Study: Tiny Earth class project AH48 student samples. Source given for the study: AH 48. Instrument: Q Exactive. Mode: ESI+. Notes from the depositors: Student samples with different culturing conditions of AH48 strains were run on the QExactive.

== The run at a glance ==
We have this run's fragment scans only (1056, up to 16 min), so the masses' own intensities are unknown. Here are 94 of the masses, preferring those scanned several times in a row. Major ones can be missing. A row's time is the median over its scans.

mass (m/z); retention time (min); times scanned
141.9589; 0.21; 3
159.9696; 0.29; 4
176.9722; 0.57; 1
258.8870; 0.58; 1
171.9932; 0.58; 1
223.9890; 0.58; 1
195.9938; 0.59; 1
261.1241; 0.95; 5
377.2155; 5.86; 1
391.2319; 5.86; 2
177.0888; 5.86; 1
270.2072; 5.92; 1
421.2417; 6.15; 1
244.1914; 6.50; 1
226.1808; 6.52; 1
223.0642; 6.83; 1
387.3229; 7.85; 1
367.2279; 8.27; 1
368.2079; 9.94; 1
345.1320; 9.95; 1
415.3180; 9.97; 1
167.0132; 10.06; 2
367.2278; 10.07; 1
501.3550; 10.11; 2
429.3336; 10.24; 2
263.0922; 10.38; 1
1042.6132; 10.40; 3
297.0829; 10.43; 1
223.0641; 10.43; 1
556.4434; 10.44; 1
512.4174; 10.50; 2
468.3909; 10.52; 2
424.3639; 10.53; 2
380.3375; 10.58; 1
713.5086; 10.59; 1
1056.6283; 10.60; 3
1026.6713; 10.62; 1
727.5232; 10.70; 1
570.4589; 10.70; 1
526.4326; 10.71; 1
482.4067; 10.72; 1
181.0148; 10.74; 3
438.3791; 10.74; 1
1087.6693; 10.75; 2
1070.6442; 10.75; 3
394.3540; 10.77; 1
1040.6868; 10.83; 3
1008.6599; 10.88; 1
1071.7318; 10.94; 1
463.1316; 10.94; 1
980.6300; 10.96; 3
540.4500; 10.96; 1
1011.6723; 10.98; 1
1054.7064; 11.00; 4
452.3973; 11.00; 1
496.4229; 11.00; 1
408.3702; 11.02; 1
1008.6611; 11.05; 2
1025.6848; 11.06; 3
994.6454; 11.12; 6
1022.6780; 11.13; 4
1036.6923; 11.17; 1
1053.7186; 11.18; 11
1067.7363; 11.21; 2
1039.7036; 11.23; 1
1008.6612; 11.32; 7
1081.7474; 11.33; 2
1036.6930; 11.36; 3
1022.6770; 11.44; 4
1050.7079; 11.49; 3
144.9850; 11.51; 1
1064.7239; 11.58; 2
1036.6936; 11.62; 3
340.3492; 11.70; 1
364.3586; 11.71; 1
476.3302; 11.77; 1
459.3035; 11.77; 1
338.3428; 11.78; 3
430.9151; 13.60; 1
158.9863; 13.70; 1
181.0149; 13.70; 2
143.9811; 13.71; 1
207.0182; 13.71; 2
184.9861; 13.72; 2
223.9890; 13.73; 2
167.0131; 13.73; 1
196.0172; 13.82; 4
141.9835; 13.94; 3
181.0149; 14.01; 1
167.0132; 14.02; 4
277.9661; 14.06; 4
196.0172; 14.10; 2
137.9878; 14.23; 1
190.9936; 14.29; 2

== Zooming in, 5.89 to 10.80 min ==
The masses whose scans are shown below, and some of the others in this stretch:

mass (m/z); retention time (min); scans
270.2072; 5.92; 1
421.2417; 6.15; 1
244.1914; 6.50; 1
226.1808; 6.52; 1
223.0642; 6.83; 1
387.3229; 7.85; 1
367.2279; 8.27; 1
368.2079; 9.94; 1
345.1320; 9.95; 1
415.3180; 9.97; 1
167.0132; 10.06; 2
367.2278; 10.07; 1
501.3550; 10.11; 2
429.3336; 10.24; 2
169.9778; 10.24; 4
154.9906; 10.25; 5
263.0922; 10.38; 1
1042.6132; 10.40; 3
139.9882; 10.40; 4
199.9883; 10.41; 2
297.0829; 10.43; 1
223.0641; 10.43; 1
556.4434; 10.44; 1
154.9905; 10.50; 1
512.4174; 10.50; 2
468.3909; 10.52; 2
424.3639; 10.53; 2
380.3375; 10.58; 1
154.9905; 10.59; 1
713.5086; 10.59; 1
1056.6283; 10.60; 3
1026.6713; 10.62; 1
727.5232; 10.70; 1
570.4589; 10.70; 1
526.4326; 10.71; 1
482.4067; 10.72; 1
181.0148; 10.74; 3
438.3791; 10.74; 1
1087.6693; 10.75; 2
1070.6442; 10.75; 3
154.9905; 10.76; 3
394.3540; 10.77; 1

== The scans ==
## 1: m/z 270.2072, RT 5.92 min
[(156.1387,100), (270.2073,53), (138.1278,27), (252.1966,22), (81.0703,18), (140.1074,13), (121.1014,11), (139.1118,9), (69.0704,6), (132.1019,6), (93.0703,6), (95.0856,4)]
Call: Likely formula C15H27NO3 ([M+H]+, ion C15H28NO3+).
Fragment ions: 69.0704 C5H9+; 81.0703 C6H9+; 93.0703 C7H9+; 95.0856 C7H11+; 121.1014 C9H13+; 132.1019 C6H14NO2+; 138.1278 C9H16N+; 139.1118 C9H15O+; 140.1074 C8H14NO+; 156.1387 C9H18NO+; 252.1966 C15H26NO2+; 270.2073 C15H28NO3+ (precursor)

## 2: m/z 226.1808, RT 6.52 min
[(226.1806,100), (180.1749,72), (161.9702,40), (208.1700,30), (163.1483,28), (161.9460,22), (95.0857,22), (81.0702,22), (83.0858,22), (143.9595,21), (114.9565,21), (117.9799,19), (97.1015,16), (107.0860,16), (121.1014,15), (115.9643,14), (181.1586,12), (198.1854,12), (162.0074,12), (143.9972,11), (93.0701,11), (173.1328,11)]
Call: The ion is C13H24NO2+.
Fragment ions: 81.0702 C6H9+; 83.0858 C6H11+; 93.0701 C7H9+; 95.0857 C7H11+; 97.1015 C7H13+; 107.0860 C8H11+; 121.1014 C9H13+; 163.1483 C12H19+; 173.1328 C13H17+; 180.1749 C12H22N+; 181.1586 C12H21O+; 198.1854 C12H24NO+; 208.1700 C13H22NO+; 226.1806 C13H24NO2+ (precursor)

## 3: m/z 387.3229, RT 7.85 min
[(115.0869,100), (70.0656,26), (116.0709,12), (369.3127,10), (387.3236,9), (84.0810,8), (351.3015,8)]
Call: Tentative: 3-hydroxyhexadecanoyl ornithine (C21H42N2O4, [M+H]+), CCCCCCCCCCCCCC(O)CC(=O)NC(CCCN)C(=O)O, or a close isomer. Alternative with the same formula: (3-hydroxypentadecanoyl)lysine.
Fragment ions: 70.0656 C4H8N+; 115.0869 C5H11N2O+; 116.0709 C5H10NO2+; 351.3015 C21H39N2O2+; 369.3127 C21H41N2O3+; 387.3236 C21H43N2O4+ (precursor)

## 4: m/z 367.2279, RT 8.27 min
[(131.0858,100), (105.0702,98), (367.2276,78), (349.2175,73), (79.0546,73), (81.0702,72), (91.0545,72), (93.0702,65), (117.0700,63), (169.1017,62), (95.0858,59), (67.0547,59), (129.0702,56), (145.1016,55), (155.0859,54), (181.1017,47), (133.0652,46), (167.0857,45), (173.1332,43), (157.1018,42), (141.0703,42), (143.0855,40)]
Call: The ion is C24H31O3+.
Fragment ions: 67.0547 C5H7+; 79.0546 C6H7+; 81.0702 C6H9+; 91.0545 C7H7+; 93.0702 C7H9+; 95.0858 C7H11+; 105.0702 C8H9+; 117.0700 C9H9+; 129.0702 C10H9+; 131.0858 C10H11+; 133.0652 C9H9O+; 141.0703 C11H9+; 143.0855 C11H11+; 145.1016 C11H13+; 155.0859 C12H11+; 157.1018 C12H13+; 167.0857 C13H11+; 169.1017 C13H13+; 173.1332 C13H17+; 181.1017 C14H13+; 349.2175 C24H29O2+; 367.2276 C24H31O3+ (precursor)

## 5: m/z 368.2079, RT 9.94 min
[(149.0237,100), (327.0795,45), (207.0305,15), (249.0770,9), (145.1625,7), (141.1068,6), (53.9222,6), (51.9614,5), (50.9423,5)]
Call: Likely formula C19H26O6 ([M+NH4]+, ion C19H30NO6+).
Fragment ions: 149.0237 C8H5O3+

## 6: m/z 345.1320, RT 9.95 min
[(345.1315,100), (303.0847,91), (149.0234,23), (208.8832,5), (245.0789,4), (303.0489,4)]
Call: Likely formula C17H22O6 ([M+Na]+, ion C17H22NaO6+).
Fragment ions: 149.0234 C8H5O3+; 245.0789 C12H14NaO4+; 303.0847 C14H16NaO6+; 345.1315 C17H22NaO6+ (precursor)

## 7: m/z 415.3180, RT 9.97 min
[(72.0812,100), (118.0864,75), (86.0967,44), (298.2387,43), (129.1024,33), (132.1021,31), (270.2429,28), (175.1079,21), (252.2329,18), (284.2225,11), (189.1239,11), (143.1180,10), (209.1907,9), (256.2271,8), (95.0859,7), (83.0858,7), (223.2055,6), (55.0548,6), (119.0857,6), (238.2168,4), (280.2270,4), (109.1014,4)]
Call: Likely formula C22H42N2O5 ([M+H]+, ion C22H43N2O5+).
Fragment ions: 55.0548 C4H7+; 72.0812 C4H10N+; 83.0858 C6H11+; 86.0967 C5H12N+; 95.0859 C7H11+; 109.1014 C8H13+; 118.0864 C5H12NO2+; 119.0857 C9H11+; 129.1024 C6H13N2O+; 132.1021 C6H14NO2+; 143.1180 C7H15N2O+; 175.1079 C7H15N2O3+; 189.1239 C8H17N2O3+; 209.1907 C14H25O+; 223.2055 C15H27O+; 238.2168 C15H28NO+; 252.2329 C16H30NO+; 256.2271 C15H30NO2+; 270.2429 C16H32NO2+; 280.2270 C17H30NO2+; 284.2225 C16H30NO3+; 298.2387 C17H32NO3+
Ranked candidates for C22H42N2O5 [M+H]+: CCCCCCCCCCCC(O)CC(=O)NC(C)C(=O)NC(C(=O)O)C(C)C (in silico): 0.18; something else: 0.82

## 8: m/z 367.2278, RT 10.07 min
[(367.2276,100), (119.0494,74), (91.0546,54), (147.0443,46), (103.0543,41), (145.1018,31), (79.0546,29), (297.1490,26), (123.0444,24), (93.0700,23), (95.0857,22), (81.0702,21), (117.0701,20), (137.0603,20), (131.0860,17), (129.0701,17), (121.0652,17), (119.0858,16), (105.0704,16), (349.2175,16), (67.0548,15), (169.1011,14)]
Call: The ion is C24H31O3+.
Fragment ions: 67.0548 C5H7+; 79.0546 C6H7+; 81.0702 C6H9+; 91.0546 C7H7+; 93.0700 C7H9+; 95.0857 C7H11+; 103.0543 C8H7+; 105.0704 C8H9+; 117.0701 C9H9+; 119.0494 C8H7O+; 119.0858 C9H11+; 121.0652 C8H9O+; 123.0444 C7H7O2+; 129.0701 C10H9+; 131.0860 C10H11+; 137.0603 C8H9O2+; 145.1018 C11H13+; 147.0443 C9H7O2+; 169.1011 C13H13+; 297.1490 C19H21O3+; 349.2175 C24H29O2+; 367.2276 C24H31O3+ (precursor)

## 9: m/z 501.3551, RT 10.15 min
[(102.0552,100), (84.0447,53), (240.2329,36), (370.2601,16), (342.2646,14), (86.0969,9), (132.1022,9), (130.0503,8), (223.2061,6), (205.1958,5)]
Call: Likely formula C26H48N2O7 ([M+H]+, ion C26H49N2O7+).
Fragment ions: 84.0447 C4H6NO+; 86.0969 C5H12N+; 102.0552 C4H8NO2+; 130.0503 C5H8NO3+; 132.1022 C6H14NO2+; 205.1958 C15H25+; 223.2061 C15H27O+; 240.2329 C15H30NO+; 342.2646 C19H36NO4+; 370.2601 C20H36NO5+

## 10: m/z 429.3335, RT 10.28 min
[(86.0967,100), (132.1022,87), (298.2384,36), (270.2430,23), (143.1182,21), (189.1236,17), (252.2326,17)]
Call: Likely formula C23H44N2O5 ([M+H]+, ion C23H45N2O5+). Class: Carboxylic acids and derivatives.
Fragment ions: 86.0967 C5H12N+; 132.1022 C6H14NO2+; 143.1182 C7H15N2O+; 189.1236 C8H17N2O3+; 252.2326 C16H30NO+; 270.2430 C16H32NO2+; 298.2384 C17H32NO3+

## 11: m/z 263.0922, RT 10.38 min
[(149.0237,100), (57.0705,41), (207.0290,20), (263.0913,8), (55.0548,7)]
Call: The ion is C14H15O5+.
Fragment ions: 55.0548 C4H7+; 57.0705 C4H9+; 149.0237 C8H5O3+; 207.0290 C10H7O5+; 263.0913 C14H15O5+ (precursor)

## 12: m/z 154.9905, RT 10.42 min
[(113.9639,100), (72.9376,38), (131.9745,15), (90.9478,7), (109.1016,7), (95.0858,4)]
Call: Reads as inorganic or metal-containing ion.

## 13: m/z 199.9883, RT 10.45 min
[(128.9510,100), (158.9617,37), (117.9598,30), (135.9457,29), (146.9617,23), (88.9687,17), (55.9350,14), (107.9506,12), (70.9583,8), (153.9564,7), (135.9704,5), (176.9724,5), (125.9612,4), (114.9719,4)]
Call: Reads as inorganic or metal-containing ion.

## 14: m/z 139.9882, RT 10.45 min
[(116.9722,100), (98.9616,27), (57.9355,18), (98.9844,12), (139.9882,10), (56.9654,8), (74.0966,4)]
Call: Reads as inorganic or metal-containing ion.

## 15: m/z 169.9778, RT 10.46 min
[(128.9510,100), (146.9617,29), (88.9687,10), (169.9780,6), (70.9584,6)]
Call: Reads as inorganic or metal-containing ion.

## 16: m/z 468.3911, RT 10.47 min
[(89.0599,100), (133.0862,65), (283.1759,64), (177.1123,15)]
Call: Likely formula C24H50O7 ([M+NH4]+, ion C24H54NO7+).
Fragment ions: 283.1759 C12H27O7+
Ranked candidates for C24H50O7 [M+NH4]+: Hexaethylene glycol monododecyl ether, CCCCCCCCCCCCOCCOCCOCCOCCOCCOCCO: 0.15; CCCCCCCCCCC(C)OCCOCCOCCOCCOCCOCCO (in silico): 0.05; CCCCCCCC(CCCC)OCCOCCOCCOCCOCCOCCO: 0.04; something else: 0.76

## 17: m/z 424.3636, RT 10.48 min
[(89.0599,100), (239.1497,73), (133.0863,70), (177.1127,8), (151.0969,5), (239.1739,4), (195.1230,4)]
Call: [M+NH4]+ of C22H46O6; probably Laureth-5, CCCCCCCCCCCCOCCOCCOCCOCCOCCO or a near isomer.
Fragment ions: 151.0969 C6H15O4+; 195.1230 C8H19O5+; 239.1497 C10H23O6+
Ranked candidates for C22H46O6 [M+NH4]+: Laureth-5, CCCCCCCCCCCCOCCOCCOCCOCCOCCO: 0.49; CCCCCCCCCCC(C)OCCOCCOCCOCCOCCO: 0.17; CCCCCCCCCC(CC)OCCOCCOCCOCCOCCO: 0.09; CCCCCCCC(CCCC)OCCOCCOCCOCCOCCO: 0.04; something else: 0.21

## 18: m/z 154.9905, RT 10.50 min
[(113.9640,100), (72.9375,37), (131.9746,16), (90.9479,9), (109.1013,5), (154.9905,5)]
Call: Reads as inorganic or metal-containing ion.

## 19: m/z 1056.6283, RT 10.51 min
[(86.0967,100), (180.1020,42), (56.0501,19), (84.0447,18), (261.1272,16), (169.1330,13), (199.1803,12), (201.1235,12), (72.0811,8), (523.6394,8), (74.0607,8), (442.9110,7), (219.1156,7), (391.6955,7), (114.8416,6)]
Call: Not annotated.

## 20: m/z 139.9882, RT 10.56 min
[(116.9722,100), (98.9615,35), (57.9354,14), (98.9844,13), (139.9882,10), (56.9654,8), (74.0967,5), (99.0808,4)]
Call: Reads as inorganic or metal-containing ion.

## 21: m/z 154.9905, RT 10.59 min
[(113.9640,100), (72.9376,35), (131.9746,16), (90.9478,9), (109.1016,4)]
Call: Reads as inorganic or metal-containing ion.

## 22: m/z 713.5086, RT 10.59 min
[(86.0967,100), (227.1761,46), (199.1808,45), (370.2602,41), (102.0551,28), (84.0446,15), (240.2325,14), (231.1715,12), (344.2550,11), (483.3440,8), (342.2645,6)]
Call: Likely formula C37H68N4O9 ([M+H]+, ion C37H69N4O9+).
Fragment ions: 84.0446 C4H6NO+; 86.0967 C5H12N+; 102.0551 C4H8NO2+; 199.1808 C11H23N2O+; 227.1761 C12H23N2O2+; 231.1715 C11H23N2O3+; 240.2325 C15H30NO+; 342.2645 C19H36NO4+; 344.2550 C17H34N3O4+; 370.2602 C20H36NO5+; 483.3440 C26H47N2O6+
Ranked candidates for C37H68N4O9 [M+H]+: Gageotetrin C, CCC(C)CC(C)CCCCC(O)CC(=O)NC(CCC(=O)O)C(=O)NC(CC(C)C)C(=O)NC(CC(C)C)C(=O)NC(CC(C)C)C(=O)O: 0.06; CCC(C)CC(C)CCCCCC(O)CC(=O)NC(CCC(=O)O)C(=O)NC(CC(C)C)C(=O)NC(CC(C)C)C(=O)NC(C(=O)O)C(C)C (in silico): 0.04; CCC(C)CCCCCCCCC(O)CC(=O)NC(CCC(=O)O)C(=O)NC(CC(C)C)C(=O)NC(CC(C)C)C(=O)NC(C(=O)O)C(C)C (in silico): 0.03; something else: 0.87

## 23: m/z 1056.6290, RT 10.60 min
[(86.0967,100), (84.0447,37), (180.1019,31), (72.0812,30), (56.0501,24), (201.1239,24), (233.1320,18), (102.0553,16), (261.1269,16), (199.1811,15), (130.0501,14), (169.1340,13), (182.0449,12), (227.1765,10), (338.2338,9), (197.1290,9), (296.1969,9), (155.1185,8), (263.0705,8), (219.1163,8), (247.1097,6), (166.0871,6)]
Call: Not annotated.

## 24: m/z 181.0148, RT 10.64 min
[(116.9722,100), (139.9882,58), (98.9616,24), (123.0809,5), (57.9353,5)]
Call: Reads as inorganic or metal-containing ion.

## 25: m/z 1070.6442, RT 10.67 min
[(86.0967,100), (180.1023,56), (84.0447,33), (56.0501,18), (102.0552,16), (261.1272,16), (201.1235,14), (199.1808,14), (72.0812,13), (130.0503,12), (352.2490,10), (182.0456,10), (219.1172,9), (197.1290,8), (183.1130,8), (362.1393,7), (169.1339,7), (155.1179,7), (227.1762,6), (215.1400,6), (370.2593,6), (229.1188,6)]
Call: Ion formula probably C52H92N7O14S+.
Fragment ions: 56.0501 C3H6N+; 72.0812 C4H10N+; 84.0447 C4H6NO+; 86.0967 C5H12N+; 102.0552 C4H8NO2+; 130.0503 C5H8NO3+; 155.1179 C8H15N2O+; 169.1339 C9H17N2O+; 183.1130 C9H15N2O2+; 197.1290 C10H17N2O2+; 199.1808 C11H23N2O+; 201.1235 C9H17N2O3+; 215.1400 C10H19N2O3+; 227.1762 C12H23N2O2+; 229.1188 C10H17N2O4+

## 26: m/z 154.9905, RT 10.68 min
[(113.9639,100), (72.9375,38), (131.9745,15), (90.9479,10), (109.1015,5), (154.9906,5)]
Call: Reads as inorganic or metal-containing ion.

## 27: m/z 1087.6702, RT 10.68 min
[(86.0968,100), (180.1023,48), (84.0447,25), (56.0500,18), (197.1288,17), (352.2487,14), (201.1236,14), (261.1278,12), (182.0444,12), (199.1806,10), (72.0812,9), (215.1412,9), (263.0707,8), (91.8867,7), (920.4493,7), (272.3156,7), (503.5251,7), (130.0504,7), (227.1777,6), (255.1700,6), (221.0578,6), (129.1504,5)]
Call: Ion formula probably C52H95N8O14S+. This ion alone may not settle the call.
Fragment ions: 56.0500 C3H6N+; 72.0812 C4H10N+; 84.0447 C4H6NO+; 86.0968 C5H12N+; 130.0504 C5H8NO3+; 182.0444 C8H8NO4+; 199.1806 C11H23N2O+; 201.1236 C9H17N2O3+; 255.1700 C13H23N2O3+

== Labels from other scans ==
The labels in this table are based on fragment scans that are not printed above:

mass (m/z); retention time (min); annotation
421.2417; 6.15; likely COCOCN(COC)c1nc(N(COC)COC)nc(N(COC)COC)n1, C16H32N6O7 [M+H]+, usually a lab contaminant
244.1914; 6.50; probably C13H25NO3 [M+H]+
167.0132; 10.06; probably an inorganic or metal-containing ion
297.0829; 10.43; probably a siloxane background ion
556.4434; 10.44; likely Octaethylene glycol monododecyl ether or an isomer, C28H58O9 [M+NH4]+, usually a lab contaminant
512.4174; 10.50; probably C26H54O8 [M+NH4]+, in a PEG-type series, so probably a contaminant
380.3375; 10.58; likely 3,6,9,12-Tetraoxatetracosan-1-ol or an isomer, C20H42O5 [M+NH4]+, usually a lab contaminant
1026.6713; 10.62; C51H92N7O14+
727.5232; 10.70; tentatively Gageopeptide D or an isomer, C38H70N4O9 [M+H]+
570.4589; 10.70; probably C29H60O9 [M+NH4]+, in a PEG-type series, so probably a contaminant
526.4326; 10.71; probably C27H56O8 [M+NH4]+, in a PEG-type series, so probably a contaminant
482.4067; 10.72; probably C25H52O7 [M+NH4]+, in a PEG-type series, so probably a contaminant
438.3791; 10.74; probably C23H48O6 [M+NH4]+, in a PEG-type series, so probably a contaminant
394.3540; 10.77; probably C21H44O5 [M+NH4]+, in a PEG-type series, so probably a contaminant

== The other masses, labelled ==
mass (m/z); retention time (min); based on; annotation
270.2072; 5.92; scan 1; probably C15H27NO3 [M+H]+
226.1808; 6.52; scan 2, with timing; probably [M+H-H2O]+ of the molecule that gives 244.1914 (C13H25NO3)
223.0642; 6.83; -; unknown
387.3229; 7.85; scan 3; tentatively 3-hydroxyhexadecanoyl ornithine or an isomer, C21H42N2O4 [M+H]+
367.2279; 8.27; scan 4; C24H31O3+
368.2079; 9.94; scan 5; probably C19H26O6 [M+NH4]+
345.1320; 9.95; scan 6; probably C17H22O6 [M+Na]+
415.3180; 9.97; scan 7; probably C22H42N2O5 [M+H]+
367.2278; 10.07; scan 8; C24H31O3+
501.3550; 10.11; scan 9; probably C26H48N2O7 [M+H]+
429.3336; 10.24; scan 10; probably C23H44N2O5 [M+H]+
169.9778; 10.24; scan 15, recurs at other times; probably an inorganic or metal-containing ion (perhaps background, or a peak's tail)
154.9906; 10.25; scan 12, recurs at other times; probably an inorganic or metal-containing ion (perhaps background, or a peak's tail)
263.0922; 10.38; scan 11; C14H15O5+
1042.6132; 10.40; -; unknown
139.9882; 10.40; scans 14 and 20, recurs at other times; probably an inorganic or metal-containing ion (perhaps background, or a peak's tail)
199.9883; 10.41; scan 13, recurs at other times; probably an inorganic or metal-containing ion (perhaps background, or a peak's tail)
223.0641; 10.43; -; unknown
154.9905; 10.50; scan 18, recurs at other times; probably an inorganic or metal-containing ion (perhaps background, or a peak's tail)
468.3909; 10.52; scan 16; probably C24H50O7 [M+NH4]+, in a PEG-type series, so probably a contaminant
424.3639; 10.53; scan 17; likely Laureth-5 or an isomer, C22H46O6 [M+NH4]+, usually a lab contaminant
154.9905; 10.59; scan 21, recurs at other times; probably an inorganic or metal-containing ion (perhaps background, or a peak's tail)
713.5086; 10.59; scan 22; probably C37H68N4O9 [M+H]+
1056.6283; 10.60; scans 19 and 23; unknown
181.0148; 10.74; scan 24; probably an inorganic or metal-containing ion
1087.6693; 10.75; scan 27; tentatively C52H95N8O14S+
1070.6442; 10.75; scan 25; tentatively C52H92N7O14S+
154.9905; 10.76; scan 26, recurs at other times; probably an inorganic or metal-containing ion (perhaps background, or a peak's tail)

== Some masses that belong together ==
- At 6.50 min, 2 masses probably come from one molecule, C13H25NO3: 244.1914 [M+H]+ and 226.1808 [M+H-H2O]+.